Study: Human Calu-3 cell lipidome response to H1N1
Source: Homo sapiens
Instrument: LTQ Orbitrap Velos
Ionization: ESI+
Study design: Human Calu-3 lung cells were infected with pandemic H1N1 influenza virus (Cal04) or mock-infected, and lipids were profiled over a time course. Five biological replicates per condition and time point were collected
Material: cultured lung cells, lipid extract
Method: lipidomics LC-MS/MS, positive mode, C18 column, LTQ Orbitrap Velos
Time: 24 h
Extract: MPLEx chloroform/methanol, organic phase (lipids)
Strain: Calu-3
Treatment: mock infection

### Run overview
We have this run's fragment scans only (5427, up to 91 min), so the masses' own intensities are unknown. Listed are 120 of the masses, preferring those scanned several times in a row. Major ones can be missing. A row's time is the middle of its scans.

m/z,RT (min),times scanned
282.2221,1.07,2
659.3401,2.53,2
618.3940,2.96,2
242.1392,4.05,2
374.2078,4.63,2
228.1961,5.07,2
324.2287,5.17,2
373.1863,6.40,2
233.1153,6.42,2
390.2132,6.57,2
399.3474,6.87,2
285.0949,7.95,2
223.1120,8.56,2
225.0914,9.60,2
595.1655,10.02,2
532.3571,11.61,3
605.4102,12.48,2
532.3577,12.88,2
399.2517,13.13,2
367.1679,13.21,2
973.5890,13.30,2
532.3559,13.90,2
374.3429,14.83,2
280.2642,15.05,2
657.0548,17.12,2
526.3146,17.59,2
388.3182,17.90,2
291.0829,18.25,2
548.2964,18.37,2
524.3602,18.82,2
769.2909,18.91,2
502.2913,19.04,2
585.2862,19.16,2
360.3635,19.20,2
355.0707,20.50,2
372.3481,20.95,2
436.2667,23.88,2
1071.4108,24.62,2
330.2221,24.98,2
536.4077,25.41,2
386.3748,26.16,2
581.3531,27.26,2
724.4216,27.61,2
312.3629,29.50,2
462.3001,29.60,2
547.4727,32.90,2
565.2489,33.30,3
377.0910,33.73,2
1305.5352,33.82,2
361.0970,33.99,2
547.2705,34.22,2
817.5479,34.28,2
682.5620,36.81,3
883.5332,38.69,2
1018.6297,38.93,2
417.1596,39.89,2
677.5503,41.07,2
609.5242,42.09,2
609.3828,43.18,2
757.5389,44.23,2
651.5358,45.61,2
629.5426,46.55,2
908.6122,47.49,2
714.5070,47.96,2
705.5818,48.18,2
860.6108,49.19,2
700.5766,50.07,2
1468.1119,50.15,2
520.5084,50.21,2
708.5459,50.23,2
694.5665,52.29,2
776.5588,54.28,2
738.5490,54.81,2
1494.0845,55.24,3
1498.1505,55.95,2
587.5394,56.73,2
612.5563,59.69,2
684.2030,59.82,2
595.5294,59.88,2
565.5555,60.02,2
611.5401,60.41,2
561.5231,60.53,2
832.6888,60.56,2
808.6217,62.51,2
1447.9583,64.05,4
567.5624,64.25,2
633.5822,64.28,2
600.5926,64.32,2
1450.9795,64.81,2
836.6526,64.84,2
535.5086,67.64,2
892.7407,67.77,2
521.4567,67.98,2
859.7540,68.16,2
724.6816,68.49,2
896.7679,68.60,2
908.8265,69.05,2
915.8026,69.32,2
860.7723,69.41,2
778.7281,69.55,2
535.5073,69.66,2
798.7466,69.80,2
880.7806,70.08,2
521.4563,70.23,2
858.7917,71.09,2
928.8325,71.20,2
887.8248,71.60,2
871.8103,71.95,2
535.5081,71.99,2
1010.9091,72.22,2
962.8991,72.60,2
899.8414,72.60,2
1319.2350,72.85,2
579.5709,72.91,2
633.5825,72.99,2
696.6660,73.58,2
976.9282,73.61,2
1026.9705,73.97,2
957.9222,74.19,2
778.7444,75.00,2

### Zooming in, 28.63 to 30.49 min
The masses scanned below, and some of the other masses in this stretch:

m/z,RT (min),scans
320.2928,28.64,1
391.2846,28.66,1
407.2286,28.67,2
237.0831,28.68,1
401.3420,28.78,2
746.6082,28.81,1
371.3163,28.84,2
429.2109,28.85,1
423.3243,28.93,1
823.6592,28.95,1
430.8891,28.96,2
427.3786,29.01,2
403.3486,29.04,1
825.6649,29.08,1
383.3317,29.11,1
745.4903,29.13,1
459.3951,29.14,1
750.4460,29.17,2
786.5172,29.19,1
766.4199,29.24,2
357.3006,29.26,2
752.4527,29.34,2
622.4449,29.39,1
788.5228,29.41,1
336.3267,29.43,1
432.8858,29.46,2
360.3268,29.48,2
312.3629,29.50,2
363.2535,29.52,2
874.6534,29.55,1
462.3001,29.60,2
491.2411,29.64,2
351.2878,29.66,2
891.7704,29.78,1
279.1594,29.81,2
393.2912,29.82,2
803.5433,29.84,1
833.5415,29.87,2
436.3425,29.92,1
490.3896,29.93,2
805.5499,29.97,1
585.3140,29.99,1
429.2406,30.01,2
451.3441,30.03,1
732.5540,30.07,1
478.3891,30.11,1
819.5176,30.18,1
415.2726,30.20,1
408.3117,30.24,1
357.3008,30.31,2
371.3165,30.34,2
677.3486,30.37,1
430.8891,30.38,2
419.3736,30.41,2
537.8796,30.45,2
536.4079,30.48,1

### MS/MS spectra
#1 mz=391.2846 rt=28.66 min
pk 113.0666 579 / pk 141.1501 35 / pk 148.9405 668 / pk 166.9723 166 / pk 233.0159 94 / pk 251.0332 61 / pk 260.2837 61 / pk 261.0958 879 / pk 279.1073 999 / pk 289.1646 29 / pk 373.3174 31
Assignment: Ion formula probably C24H39O4+. This scan alone may not settle the call. Some main peaks are unassigned, so the spectrum may be mixed.

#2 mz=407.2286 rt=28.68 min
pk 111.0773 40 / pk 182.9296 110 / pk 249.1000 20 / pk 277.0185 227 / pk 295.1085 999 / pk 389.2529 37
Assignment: Composition C20H39O4S2+; not identified further. This scan alone may not settle the call. Some main peaks are unassigned, so the spectrum may be mixed.

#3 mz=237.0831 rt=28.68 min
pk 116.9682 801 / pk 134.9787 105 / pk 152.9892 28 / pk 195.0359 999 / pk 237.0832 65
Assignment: Reads as inorganic or metal-containing ion.

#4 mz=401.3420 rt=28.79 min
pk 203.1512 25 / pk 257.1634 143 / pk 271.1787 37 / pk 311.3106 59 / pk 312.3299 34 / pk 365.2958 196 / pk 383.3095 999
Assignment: Composition C27H45O2+; not identified further. This scan alone may not settle the call. Some main peaks are unassigned, so the spectrum may be mixed.

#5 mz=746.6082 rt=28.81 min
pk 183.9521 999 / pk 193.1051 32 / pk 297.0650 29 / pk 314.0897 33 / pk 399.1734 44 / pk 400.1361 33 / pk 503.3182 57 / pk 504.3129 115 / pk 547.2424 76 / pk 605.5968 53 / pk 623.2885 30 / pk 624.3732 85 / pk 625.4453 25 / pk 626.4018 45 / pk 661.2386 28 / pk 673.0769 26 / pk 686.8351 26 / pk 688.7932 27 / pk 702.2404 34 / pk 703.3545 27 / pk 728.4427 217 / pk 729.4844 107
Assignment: Ion formula probably C42H85NO7P+. Some main peaks are unassigned, so the spectrum may be mixed.

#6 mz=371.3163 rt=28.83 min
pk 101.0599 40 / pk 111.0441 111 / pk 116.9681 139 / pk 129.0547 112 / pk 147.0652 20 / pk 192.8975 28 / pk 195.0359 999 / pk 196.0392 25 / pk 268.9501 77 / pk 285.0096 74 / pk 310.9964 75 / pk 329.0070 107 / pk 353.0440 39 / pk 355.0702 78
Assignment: Composition C22H43O4+; not identified further. Some main peaks are unassigned, so the spectrum may be mixed.

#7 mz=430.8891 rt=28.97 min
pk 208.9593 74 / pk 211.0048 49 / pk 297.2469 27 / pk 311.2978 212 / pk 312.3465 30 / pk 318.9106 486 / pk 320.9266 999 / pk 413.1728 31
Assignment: Reads as inorganic or metal-containing ion. This scan alone may not settle the call.

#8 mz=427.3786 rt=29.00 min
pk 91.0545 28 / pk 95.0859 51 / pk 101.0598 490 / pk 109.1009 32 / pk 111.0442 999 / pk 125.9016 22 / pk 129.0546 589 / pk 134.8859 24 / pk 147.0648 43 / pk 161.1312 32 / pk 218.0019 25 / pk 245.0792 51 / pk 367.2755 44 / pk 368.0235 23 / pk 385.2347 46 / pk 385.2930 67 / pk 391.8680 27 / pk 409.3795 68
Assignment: Likely formula C26H50O4 ([M+H]+, ion C26H51O4+). Class: Fatty Acyls.
Ranked candidates for C26H50O4 [M+H]+:
- bis(8-methylnonyl) hexanedioate, CC(C)CCCCCCCOC(=O)CCCCC(=O)OCCCCCCCC(C)C: 21%
- didecyl hexanedioate, CCCCCCCCCCOC(=O)CCCCC(=O)OCCCCCCCCCC: 8%
- bis(5-methyl-2-propan-2-ylhexyl) hexanedioate, CC(C)CCC(COC(=O)CCCCC(=O)OCC(CCC(C)C)C(C)C)C(C)C: 3%
- not listed: 68%
Peaks:
- 95.0859 C7H11+
- 101.0598 C5H9O2+
- 111.0442 C6H7O2+
- 129.0546 C6H9O3+
- 147.0648 C6H11O4+

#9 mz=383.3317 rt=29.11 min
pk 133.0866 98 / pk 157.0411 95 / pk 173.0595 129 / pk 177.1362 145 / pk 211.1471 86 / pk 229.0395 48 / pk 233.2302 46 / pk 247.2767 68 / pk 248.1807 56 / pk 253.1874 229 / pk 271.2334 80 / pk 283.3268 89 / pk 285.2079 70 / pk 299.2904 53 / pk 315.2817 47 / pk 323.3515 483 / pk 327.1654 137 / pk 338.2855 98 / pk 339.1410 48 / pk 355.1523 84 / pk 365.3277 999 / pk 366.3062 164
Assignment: Mass differences fit NH3 to 366.3062. Small ions: 133.0866 C6H13O3+. Formula: undetermined. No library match.

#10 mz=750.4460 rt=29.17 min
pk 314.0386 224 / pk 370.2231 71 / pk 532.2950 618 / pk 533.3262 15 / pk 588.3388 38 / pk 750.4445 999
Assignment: Likely formula C44H61N3O6 ([M+Na]+, ion C44H61N3NaO6+). This scan alone may not settle the call.
Ranked candidates for C44H61N3O6 [M+Na]+:
- CC(C)(C)c1cc(Cn2c(=O)n(Cc3cc(C(C)(C)C)c(O)c(C(C)(C)C)c3)c(=O)n(Cc3cc(C(C)(C)C)c(O)c(C(C)(C)C)c3)c2=O)ccc1O: 17%
- not listed: 83%
Peaks:
- 314.0386 C12H9N3NaO6+
- 370.2231 C19H32NO6+
- 532.2950 C33H39N3NaO2+
- 588.3388 C33H47N3NaO5+ loss of C11H14O
- 750.4445 C44H61N3NaO6+ (precursor)

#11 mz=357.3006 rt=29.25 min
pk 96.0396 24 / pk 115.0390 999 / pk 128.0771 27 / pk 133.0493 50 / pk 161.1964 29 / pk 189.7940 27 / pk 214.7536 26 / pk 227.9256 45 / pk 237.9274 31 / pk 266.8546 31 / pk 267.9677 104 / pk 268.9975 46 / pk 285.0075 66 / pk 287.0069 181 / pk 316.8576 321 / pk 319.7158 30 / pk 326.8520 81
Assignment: Ion formula probably C21H41O4+. Class: Fatty Acyls.
Peaks:
- 115.0390 C5H7O3+
- 133.0493 C5H9O4+

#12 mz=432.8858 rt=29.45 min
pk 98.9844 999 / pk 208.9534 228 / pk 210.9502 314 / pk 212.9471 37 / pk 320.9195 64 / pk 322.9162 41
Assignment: Reads as inorganic or metal-containing ion.

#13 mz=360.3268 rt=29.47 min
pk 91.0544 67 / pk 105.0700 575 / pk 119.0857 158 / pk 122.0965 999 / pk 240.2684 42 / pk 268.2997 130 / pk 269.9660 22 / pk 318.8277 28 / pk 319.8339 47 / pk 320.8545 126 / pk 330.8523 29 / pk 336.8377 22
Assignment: Likely C16 0 N-Acyl 2-phenylethylamine, CCCCCCCCCCCCCCCC(=O)NCCc1ccccc1 or a close isomer (C24H41NO, [M+H]+). Class: Fatty Acyls.
Ranked candidates for C24H41NO [M+H]+:
- C16 0 N-Acyl 2-phenylethylamine, CCCCCCCCCCCCCCCC(=O)NCCc1ccccc1: 36%
- not listed: 64%
Peaks:
- 91.0544 C7H7+
- 105.0700 C8H9+
- 119.0857 C9H11+
- 122.0965 C8H12N+
- 240.2684 C16H34N+ loss of C8H8O
- 268.2997 C18H38N+ loss of C6H4O

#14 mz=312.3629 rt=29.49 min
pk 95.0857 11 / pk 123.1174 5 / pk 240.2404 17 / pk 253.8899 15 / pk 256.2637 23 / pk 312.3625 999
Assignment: Small ions: 95.0857 C7H11+. Formula: undetermined. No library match.

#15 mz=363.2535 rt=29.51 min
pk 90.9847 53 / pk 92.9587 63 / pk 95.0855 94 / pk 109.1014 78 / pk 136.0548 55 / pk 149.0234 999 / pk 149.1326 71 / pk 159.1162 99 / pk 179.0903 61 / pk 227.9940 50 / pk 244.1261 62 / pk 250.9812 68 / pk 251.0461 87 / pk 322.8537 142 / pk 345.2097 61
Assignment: Likely formula C22H34O4 ([M+H]+, ion C22H35O4+). Class: Benzene and substituted derivatives.
Ranked candidates for C22H34O4 [M+H]+:
- Diheptyl phthalate, CCCCCCCOC(=O)c1ccccc1C(=O)OCCCCCCC: 14%
- Diisoheptyl phthalate, CC(C)CCCCOC(=O)c1ccccc1C(=O)OCCCCC(C)C: 8%
- 2-(12-methyltridecoxycarbonyl)benzoic acid, CC(C)CCCCCCCCCCCOC(=O)c1ccccc1C(=O)O: 3%
- not listed: 75%
Peaks:
- 95.0855 C7H11+
- 109.1014 C8H13+
- 149.0234 C8H5O3+
- 149.1326 C11H17+
- 159.1162 C12H15+

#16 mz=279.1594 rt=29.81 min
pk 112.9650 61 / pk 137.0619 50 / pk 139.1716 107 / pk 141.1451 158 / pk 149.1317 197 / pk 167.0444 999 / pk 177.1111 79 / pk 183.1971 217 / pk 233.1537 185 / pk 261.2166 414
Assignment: Composition C16H23O4+; not identified further. This scan alone may not settle the call. Some main peaks are unassigned, so the spectrum may be mixed.

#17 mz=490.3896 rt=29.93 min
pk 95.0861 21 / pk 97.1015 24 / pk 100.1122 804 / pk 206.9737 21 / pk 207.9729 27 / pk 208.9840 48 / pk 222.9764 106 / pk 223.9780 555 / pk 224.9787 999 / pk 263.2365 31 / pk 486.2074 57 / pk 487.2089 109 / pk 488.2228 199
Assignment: Ion formula probably C30H52NO4+. This scan alone may not settle the call. Some main peaks are unassigned, so the spectrum may be mixed.

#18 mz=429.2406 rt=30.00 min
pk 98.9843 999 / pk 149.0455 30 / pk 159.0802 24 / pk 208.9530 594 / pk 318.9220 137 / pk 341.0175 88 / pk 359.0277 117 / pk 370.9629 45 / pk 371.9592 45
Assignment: Ion formula probably C24H38KO4+. This ion alone may not settle the call.
Peaks:
- 98.9843 C2H4KO2+

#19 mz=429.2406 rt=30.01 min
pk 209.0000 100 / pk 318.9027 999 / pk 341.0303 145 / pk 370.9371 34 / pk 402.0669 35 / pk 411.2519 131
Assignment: Ion formula probably C24H38KO4+. This ion alone may not settle the call. Some main peaks are unassigned, so the spectrum may be mixed.

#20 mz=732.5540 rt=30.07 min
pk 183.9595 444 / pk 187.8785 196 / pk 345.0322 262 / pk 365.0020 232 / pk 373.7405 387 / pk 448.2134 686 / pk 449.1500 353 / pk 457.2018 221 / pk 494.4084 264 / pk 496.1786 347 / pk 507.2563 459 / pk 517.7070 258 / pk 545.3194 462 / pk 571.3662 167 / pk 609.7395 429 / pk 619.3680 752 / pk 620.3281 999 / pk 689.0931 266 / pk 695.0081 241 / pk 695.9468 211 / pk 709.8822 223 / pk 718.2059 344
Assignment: Ion formula probably C40H79NO8P+.

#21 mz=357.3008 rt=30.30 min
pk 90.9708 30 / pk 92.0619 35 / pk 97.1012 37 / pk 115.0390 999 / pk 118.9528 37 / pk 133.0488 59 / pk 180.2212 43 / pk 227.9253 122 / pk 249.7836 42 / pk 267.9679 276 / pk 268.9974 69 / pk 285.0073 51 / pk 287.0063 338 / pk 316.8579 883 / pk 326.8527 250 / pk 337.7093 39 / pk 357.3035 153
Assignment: Ion formula probably C21H41O4+.

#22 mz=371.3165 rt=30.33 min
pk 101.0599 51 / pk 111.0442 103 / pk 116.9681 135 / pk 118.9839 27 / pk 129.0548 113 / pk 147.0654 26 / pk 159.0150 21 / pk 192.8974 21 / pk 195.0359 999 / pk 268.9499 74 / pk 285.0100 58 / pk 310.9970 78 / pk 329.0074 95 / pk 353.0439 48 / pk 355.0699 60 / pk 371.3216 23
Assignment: Composition C22H43O4+; not identified further. Some main peaks are unassigned, so the spectrum may be mixed.

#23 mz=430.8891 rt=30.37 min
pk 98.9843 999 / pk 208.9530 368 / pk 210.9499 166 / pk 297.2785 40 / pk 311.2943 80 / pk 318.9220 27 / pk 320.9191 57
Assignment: Reads as inorganic or metal-containing ion.

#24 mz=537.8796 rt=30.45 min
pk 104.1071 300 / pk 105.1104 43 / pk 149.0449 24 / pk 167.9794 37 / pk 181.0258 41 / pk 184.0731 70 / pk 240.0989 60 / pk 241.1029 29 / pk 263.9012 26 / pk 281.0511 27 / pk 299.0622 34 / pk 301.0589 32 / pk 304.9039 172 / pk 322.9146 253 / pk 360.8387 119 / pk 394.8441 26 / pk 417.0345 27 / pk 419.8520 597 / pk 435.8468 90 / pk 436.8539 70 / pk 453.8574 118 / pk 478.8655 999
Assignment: Reads as inorganic or metal-containing ion.

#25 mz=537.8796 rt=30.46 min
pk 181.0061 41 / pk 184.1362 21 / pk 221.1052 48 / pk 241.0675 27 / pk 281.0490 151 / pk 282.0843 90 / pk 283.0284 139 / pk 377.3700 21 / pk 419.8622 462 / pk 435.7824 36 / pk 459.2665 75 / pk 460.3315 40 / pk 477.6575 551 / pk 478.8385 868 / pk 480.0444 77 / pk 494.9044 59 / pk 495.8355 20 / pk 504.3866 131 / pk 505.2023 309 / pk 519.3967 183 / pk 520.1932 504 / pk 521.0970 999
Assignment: Reads as inorganic or metal-containing ion. This scan alone may not settle the call.

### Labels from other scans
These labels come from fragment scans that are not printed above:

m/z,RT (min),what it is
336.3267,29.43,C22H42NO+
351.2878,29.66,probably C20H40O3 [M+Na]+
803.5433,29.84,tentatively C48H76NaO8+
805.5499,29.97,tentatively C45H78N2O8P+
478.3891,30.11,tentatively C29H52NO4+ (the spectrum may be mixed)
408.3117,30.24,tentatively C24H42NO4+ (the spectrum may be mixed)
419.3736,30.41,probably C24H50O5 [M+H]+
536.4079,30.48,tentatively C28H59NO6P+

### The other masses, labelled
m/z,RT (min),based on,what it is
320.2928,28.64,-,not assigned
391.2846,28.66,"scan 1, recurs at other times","tentatively C24H39O4+ (the spectrum may be mixed) (perhaps background, or a peak's tail)"
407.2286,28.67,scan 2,probably C20H39O4S2+ (the spectrum may be mixed)
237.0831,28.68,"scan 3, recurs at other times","probably an inorganic or metal-containing ion (perhaps background, or a peak's tail)"
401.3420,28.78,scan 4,probably C27H45O2+ (the spectrum may be mixed)
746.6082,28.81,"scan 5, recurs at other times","tentatively C42H85NO7P+ (the spectrum may be mixed) (perhaps background, or a peak's tail)"
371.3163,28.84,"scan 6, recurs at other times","probably C22H43O4+ (the spectrum may be mixed) (perhaps background, or a peak's tail)"
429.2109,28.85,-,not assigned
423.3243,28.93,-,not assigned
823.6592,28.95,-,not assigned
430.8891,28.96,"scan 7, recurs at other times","probably an inorganic or metal-containing ion (perhaps background, or a peak's tail)"
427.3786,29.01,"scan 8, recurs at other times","probably C26H50O4 [M+H]+ (perhaps background, or a peak's tail)"
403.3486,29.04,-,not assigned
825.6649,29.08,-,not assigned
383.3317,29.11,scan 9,not assigned
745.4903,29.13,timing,probably [M+NH4]+ of the molecule that gives 750.4460 (C44H61N3O6)
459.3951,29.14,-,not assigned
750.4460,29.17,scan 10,probably C44H61N3O6 [M+Na]+
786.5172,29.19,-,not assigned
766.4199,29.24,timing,probably [M+K]+ of the molecule that gives 750.4460 (C44H61N3O6)
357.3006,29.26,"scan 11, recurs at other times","tentatively C21H41O4+ (perhaps background, or a peak's tail)"
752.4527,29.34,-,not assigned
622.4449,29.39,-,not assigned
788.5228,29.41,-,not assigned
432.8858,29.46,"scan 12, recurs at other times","probably an inorganic or metal-containing ion (perhaps background, or a peak's tail)"
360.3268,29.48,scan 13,"likely C16 0 N-Acyl 2-phenylethylamine or an isomer, C24H41NO [M+H]+"
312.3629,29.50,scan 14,not assigned
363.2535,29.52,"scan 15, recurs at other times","probably C22H34O4 [M+H]+ (perhaps background, or a peak's tail)"
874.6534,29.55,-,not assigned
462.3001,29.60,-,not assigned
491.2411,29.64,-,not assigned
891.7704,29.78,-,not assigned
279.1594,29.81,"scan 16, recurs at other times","probably C16H23O4+ (the spectrum may be mixed) (perhaps background, or a peak's tail)"
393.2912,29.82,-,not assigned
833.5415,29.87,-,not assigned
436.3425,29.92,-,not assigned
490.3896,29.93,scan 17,tentatively C30H52NO4+ (the spectrum may be mixed)
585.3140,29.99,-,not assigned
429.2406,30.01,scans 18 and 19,tentatively C24H38KO4+
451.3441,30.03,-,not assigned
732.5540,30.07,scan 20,tentatively C40H79NO8P+
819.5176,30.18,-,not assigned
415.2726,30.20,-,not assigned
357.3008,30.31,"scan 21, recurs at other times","tentatively C21H41O4+ (perhaps background, or a peak's tail)"
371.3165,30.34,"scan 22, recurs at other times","probably C22H43O4+ (the spectrum may be mixed) (perhaps background, or a peak's tail)"
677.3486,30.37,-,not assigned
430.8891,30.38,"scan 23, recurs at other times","probably an inorganic or metal-containing ion (perhaps background, or a peak's tail)"
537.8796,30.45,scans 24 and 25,probably an inorganic or metal-containing ion

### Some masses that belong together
- At 29.17 min, 3 masses probably come from one molecule, C44H61N3O6: 750.4460 [M+Na]+, 745.4903 [M+NH4]+ and 766.4199 [M+K]+.